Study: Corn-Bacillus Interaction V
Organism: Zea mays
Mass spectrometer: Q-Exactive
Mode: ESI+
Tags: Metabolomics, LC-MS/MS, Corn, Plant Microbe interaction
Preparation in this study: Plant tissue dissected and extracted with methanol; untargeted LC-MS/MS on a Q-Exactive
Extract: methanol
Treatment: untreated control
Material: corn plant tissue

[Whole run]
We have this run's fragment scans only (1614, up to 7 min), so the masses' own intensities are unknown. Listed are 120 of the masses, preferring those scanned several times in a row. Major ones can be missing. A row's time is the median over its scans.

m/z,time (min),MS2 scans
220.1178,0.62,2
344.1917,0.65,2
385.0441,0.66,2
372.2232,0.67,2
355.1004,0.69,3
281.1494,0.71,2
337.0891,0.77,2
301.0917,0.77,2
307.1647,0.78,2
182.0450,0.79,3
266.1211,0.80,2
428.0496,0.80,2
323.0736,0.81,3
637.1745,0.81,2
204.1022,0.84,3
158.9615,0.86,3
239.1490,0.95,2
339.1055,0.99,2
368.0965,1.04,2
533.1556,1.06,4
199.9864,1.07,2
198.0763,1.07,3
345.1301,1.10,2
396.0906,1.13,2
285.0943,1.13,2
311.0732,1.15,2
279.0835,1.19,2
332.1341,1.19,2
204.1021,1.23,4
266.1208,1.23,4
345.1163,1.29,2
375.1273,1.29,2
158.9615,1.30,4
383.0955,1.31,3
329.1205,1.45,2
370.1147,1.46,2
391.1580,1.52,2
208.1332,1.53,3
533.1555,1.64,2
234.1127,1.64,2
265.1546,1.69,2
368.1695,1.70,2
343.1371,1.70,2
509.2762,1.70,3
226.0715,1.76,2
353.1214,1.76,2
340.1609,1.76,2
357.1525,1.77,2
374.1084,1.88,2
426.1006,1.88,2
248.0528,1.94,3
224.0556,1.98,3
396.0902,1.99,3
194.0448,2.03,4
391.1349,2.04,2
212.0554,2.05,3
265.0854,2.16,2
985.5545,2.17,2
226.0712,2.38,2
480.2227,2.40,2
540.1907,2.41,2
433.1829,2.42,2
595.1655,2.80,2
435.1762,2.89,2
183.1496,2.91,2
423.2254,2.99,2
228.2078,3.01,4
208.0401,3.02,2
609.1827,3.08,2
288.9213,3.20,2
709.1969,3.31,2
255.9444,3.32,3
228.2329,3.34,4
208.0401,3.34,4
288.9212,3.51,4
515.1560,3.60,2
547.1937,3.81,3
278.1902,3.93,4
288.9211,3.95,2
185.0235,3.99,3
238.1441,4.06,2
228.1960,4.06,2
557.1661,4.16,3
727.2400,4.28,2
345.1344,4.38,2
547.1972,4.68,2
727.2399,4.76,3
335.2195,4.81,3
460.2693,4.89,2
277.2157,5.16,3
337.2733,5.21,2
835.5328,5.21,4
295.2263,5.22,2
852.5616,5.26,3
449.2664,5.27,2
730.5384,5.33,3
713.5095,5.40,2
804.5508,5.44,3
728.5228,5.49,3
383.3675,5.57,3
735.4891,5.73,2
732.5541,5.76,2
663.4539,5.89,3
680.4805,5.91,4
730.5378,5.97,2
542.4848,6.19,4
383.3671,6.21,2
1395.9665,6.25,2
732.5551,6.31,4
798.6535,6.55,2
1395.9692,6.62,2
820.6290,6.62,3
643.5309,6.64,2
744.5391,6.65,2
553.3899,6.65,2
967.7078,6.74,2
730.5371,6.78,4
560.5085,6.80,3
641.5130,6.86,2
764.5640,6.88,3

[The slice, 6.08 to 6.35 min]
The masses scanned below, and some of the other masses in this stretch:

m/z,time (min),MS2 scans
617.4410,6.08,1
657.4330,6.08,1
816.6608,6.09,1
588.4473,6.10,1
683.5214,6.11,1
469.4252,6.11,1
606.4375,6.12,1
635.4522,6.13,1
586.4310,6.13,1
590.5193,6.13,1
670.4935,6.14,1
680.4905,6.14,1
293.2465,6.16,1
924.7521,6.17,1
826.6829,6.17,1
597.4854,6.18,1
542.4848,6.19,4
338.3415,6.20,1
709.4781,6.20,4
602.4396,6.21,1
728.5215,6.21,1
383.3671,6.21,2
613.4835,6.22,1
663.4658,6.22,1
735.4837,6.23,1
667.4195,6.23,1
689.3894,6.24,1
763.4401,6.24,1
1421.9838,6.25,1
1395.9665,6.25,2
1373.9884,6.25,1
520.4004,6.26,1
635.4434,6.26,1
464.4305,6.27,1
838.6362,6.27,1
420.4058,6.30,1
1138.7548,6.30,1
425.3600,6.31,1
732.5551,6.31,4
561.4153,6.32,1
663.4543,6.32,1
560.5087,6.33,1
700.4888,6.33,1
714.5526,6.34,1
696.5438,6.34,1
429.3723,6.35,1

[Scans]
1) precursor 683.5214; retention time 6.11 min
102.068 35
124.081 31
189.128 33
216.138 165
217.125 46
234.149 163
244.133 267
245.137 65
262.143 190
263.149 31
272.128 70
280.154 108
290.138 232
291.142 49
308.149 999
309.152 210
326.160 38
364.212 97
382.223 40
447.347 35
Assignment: Assigned ions: 308.149 C16H22NO5+, 290.138 C16H20NO4+, 244.133 C15H18NO2+. Ion formula probably C38H71N2O8+. (p = 0.58)

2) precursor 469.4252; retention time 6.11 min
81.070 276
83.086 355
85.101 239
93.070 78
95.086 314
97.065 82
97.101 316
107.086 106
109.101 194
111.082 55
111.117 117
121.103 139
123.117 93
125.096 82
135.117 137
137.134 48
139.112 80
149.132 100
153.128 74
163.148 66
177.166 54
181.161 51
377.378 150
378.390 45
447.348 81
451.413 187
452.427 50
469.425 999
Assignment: Losses from the precursor: H2O to 451.413. Peaks explained: 97.101 C7H13+, 95.086 C7H11+, 83.086 C6H11+. A weak lead: MG 26:1, C29H56O4, [M+H]+. (p = 0.52)

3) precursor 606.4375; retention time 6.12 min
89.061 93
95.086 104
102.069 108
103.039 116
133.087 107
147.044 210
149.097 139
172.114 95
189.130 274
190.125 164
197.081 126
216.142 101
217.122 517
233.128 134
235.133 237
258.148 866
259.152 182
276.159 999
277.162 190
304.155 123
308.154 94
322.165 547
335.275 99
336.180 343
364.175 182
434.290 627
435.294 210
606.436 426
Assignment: Low-mass fragments fit 149.097 C10H13O+, 103.039 C4H7O3+, 95.086 C7H11+, 89.061 C4H9O2+. No confident formula. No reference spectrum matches.

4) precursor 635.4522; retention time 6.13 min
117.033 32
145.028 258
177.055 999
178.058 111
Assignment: [M+H]+ of C37H62O8; a weak lead is COc1cc(C=CC(=O)OCCCCCCCCCCCCCCCCCCCCCCCC(=O)OCC(O)CO)ccc1O or something close to it. (p = 0.52). Likely class: Cinnamic acids and derivatives.
Candidates for C37H62O8 [M+H]+, with the chance of each: COc1cc(C=CC(=O)OCCCCCCCCCCCCCCCCCCCCCCCC(=O)OCC(O)CO)ccc1O 0.24; COc1cc(C=CC(=O)OCC(O)COC(=O)CCCCCCCCCCCCCCCCCCCCCCCO)ccc1O (in silico) 0.03; not listed 0.73

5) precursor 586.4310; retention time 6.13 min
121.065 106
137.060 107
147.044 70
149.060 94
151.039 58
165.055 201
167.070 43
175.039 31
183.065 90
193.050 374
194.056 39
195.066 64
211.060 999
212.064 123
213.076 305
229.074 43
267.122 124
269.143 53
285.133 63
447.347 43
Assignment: Ion formula probably C32H60NO8+. (p = 0.62)

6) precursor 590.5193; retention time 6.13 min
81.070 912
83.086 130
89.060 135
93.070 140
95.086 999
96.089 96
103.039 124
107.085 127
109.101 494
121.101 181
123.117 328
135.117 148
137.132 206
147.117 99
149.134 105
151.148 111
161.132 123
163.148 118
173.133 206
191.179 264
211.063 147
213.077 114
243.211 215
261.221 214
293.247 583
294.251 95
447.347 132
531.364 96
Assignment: Low-mass fragments fit 173.133 C13H17+, 123.117 C9H15+, 109.101 C8H13+, 95.086 C7H11+, 81.070 C6H9+. No confident formula. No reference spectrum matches.

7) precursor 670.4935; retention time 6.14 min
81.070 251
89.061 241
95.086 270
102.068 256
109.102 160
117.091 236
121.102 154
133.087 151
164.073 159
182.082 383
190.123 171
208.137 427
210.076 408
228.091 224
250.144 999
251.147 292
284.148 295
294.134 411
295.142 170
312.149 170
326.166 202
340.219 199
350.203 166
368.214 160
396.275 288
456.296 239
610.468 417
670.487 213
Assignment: Low-mass fragments fit 109.102 C8H13+, 95.086 C7H11+, 89.061 C4H9O2+, 81.070 C6H9+. Possible markers: 89.061 (polyethylene glycol unit). No confident formula. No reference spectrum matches.

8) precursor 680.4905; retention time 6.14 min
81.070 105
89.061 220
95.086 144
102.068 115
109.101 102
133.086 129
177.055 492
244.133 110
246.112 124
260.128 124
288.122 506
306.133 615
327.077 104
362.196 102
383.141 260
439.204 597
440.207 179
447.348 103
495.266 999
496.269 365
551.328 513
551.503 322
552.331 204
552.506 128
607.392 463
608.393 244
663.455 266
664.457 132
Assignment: Low-mass fragments fit 109.101 C8H13+, 95.086 C7H11+, 89.061 C4H9O2+, 81.070 C6H9+. Possible markers: 89.061 (polyethylene glycol unit). No confident formula. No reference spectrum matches.

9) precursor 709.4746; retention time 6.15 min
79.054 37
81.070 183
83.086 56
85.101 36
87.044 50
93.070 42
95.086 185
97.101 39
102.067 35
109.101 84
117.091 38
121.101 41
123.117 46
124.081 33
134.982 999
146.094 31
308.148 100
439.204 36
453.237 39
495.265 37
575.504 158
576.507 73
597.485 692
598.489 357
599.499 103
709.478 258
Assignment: Fragments: 134.982 CH5NaO4P+, 95.086 C7H11+, 81.070 C6H9+. C38H71NaO8P+; most likely C38H71O8P as [M+Na]+. No structure assigned. (p = 0.98). Likely class: Glycerophospholipids.
Candidates for C38H71O8P [M+Na]+, with the chance of each: CCCCCC=CCC=CCCCCCCCC(=O)OC(COC(=O)CCCCCCCCCCCCCCC)COP(=O)(O)OC 0.21; CCCC=CCC=CCCCCCCCC(=O)OC(COC(=O)CCCCCCCCCCCCCCCCC)COP(=O)(O)OC 0.04; CCCCCC=CCC=CCCCCCCCCCC(=O)OC(COC(=O)CCCCCCCCCCCCC)COP(=O)(O)OC 0.03; CCCCCCC=CCC=CCCCCCCCC(=O)OC(COC(=O)CCCCCCCCCCCCCC)COP(=O)(O)OC 0.03; not listed 0.69

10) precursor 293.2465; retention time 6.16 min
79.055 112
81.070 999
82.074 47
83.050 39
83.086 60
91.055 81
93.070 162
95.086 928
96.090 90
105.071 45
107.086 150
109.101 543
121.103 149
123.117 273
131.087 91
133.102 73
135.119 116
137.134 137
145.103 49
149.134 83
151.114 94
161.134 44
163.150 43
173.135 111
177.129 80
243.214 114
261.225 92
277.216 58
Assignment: Assigned ions: 123.117 C9H15+, 109.101 C8H13+, 107.086 C8H11+, 95.086 C7H11+, 93.070 C7H9+, 81.070 C6H9+. A weak lead: FA 18:3 methyl ester, C19H32O2, [M+H]+. (p = 0.53)

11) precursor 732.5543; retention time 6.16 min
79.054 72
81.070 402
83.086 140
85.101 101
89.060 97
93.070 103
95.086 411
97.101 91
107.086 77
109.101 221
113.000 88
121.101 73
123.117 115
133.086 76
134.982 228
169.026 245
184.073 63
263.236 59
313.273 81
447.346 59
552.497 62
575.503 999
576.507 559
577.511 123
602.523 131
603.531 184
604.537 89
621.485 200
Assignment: Ion formula probably C40H79NO8P+. (p = 0.76)

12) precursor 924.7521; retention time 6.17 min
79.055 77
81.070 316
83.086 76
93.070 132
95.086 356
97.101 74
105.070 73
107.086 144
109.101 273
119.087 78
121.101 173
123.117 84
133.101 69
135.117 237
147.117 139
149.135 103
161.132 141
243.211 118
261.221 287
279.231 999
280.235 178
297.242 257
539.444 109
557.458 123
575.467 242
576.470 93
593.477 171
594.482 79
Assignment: Fragment formulas: 279.231 C18H31O2+, 95.086 C7H11+. Ion formula probably C54H102NO10+.

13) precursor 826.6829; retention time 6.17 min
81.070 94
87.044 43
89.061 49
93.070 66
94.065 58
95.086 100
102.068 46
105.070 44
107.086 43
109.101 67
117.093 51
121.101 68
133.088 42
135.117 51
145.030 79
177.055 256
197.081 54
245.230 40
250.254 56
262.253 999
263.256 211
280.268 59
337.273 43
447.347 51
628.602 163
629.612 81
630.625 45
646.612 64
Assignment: Ion formula probably C48H92NO9+. A better scan would help confirm this. (p = 0.62)

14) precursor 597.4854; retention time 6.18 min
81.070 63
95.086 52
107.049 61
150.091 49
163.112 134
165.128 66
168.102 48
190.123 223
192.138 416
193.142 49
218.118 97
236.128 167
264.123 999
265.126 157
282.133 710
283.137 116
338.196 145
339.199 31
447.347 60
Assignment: Ion formula probably C39H65O4+. A better scan would help confirm this. Some main peaks are unassigned, so the spectrum may be mixed.

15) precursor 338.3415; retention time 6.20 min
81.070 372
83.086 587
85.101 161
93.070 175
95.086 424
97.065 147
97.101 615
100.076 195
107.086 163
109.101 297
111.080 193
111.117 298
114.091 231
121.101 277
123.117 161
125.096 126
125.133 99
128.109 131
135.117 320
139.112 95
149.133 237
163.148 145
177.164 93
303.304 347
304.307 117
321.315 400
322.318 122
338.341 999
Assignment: Losses from the precursor: NH3 to 321.315, H2O + NH3 to 303.304. C22H44NO+; most likely C22H43NO as [M+H]+. No structure assigned. (p = 0.98)

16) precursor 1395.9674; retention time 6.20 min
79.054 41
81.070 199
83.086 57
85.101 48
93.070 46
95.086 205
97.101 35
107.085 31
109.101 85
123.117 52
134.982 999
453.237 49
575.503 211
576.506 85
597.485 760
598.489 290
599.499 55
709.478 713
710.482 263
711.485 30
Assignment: Composition C76H142NaO16P2+; not identified further. This ion alone may not settle the call. Some main peaks are unassigned, so the spectrum may be mixed.

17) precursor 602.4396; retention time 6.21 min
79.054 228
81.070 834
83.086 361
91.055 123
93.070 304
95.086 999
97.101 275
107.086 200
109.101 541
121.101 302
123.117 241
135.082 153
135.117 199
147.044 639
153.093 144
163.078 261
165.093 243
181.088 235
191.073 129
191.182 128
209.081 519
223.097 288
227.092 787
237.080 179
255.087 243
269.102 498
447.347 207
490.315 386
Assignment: Low-mass fragments fit 109.101 C8H13+, 95.086 C7H11+, 93.070 C7H9+, 83.086 C6H11+, 81.070 C6H9+. Tentative formulas, best first: C36H60NO6+ 0.33. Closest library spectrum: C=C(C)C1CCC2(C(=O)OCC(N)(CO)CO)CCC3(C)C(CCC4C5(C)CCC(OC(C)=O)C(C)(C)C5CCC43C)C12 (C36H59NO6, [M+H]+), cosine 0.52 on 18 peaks; too weak to name it.

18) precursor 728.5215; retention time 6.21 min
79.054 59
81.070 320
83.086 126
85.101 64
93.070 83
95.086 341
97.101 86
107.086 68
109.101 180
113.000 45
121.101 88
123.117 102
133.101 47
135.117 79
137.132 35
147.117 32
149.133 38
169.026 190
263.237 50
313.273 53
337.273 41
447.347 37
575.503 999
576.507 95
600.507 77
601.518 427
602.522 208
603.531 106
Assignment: Ion formula probably C40H75NO8P+. (p = 0.77)

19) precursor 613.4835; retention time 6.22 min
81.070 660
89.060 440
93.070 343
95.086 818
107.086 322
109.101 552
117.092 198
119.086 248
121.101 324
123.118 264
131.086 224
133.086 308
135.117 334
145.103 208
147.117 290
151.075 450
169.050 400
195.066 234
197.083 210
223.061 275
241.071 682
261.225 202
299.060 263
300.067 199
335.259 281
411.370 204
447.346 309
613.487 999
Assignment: Fragment formulas: 169.050 C8H9O4+, 151.075 C9H11O2+, 109.101 C8H13+, 95.086 C7H11+, 93.070 C7H9+, 81.070 C6H9+. Ion formula probably C39H65O5+.

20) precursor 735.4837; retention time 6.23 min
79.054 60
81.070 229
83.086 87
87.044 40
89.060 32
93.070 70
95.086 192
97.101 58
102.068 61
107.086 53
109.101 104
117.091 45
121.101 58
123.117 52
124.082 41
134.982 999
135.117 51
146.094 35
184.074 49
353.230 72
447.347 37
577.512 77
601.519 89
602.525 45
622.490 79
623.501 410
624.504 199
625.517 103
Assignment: Low-mass fragments fit 109.101 C8H13+, 95.086 C7H11+, 93.070 C7H9+, 83.086 C6H11+, 81.070 C6H9+. No confident formula. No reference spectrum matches.

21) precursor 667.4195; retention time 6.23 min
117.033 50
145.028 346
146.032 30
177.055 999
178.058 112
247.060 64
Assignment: Ion formula probably C40H59O8+. (p = 0.73)

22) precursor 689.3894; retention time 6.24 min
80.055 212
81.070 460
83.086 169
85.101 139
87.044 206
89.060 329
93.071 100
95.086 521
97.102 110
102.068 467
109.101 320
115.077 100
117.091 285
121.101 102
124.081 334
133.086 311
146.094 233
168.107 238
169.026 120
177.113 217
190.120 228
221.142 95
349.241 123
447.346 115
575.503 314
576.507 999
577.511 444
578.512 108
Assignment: Low-mass fragments fit 109.101 C8H13+, 95.086 C7H11+, 89.060 C4H9O2+, 87.044 C4H7O2+, 81.070 C6H9+. Possible markers: 89.060 (polyethylene glycol unit). No confident formula. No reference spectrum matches.

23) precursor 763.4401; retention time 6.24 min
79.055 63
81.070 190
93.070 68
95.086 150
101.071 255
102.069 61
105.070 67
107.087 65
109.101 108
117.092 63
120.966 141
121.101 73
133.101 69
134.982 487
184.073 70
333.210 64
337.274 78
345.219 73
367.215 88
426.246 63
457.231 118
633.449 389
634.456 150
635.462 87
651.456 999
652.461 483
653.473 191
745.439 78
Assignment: Low-mass fragments fit 121.101 C9H13+, 109.101 C8H13+, 101.071 C4H9N2O+, 95.086 C7H11+, 81.070 C6H9+. No confident formula. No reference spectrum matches.

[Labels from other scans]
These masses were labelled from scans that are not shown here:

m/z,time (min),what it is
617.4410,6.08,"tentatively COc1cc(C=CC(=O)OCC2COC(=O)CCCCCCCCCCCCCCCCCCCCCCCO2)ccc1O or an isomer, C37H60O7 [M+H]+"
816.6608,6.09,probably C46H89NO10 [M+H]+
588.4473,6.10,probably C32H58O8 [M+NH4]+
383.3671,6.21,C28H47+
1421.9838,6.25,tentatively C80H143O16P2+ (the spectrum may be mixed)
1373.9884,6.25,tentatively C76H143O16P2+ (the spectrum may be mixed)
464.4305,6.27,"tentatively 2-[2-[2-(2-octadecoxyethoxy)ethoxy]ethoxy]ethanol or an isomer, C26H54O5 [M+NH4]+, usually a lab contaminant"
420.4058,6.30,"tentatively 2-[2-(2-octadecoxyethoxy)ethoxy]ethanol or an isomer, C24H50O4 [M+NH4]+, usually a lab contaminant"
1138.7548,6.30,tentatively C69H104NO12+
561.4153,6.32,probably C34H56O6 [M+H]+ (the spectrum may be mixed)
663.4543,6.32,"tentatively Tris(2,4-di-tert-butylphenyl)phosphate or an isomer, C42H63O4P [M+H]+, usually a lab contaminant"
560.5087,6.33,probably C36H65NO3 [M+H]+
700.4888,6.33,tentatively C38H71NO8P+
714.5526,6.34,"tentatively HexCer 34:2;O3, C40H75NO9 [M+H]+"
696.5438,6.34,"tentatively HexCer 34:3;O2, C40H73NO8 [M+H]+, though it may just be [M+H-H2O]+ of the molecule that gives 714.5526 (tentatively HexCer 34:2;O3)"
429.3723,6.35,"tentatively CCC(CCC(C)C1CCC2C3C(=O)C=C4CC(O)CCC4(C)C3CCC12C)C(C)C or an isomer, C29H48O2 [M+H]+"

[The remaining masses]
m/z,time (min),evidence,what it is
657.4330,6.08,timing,probably [M+Na]+ of the molecule that gives 635.4522 (C37H62O8)
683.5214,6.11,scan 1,tentatively C38H71N2O8+
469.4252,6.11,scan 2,"tentatively MG 26:1, C29H56O4 [M+H]+"
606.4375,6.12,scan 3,no label
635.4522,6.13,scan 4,"tentatively COc1cc(C=CC(=O)OCCCCCCCCCCCCCCCCCCCCCCCC(=O)OCC(O)CO)ccc1O or an isomer, C37H62O8 [M+H]+"
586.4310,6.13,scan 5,tentatively C32H60NO8+
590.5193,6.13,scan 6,no label
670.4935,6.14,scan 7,no label
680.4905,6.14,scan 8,no label
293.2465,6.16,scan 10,"tentatively FA 18:3 methyl ester, C19H32O2 [M+H]+"
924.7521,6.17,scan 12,tentatively C54H102NO10+
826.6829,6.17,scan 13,tentatively C48H92NO9+
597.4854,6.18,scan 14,tentatively C39H65O4+ (the spectrum may be mixed)
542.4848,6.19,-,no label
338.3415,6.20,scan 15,probably C22H43NO [M+H]+
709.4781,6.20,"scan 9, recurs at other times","probably C38H71O8P [M+Na]+ (perhaps background, or a peak's tail)"
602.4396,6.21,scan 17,no label
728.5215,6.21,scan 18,tentatively C40H75NO8P+
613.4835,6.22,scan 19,tentatively C39H65O5+
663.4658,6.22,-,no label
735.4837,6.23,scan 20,no label
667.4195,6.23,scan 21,tentatively C40H59O8+
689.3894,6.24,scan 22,no label
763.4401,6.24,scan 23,no label
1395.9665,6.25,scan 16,probably C76H142NaO16P2+ (the spectrum may be mixed)
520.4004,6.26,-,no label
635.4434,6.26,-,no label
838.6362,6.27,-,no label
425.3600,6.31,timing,"probably [M+Na]+ of the molecule that gives 420.4058 (tentatively 2-[2-(2-octadecoxyethoxy)ethoxy]ethanol or an isomer), usually a lab contaminant"
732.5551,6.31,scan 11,tentatively C40H79NO8P+

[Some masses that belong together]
- At 6.13 min, 2 masses probably come from one molecule, tentatively COc1cc(C=CC(=O)OCCCCCCCCCCCCCCCCCCCCCCCC(=O)OCC(O)CO)ccc1O or an isomer (C37H62O8): 635.4522 [M+H]+ and 657.4330 [M+Na]+.
- At 6.30 min, 2 masses probably come from one molecule, tentatively 2-[2-(2-octadecoxyethoxy)ethoxy]ethanol or an isomer (C24H50O4), usually a lab contaminant: 420.4058 [M+NH4]+ and 425.3600 [M+Na]+.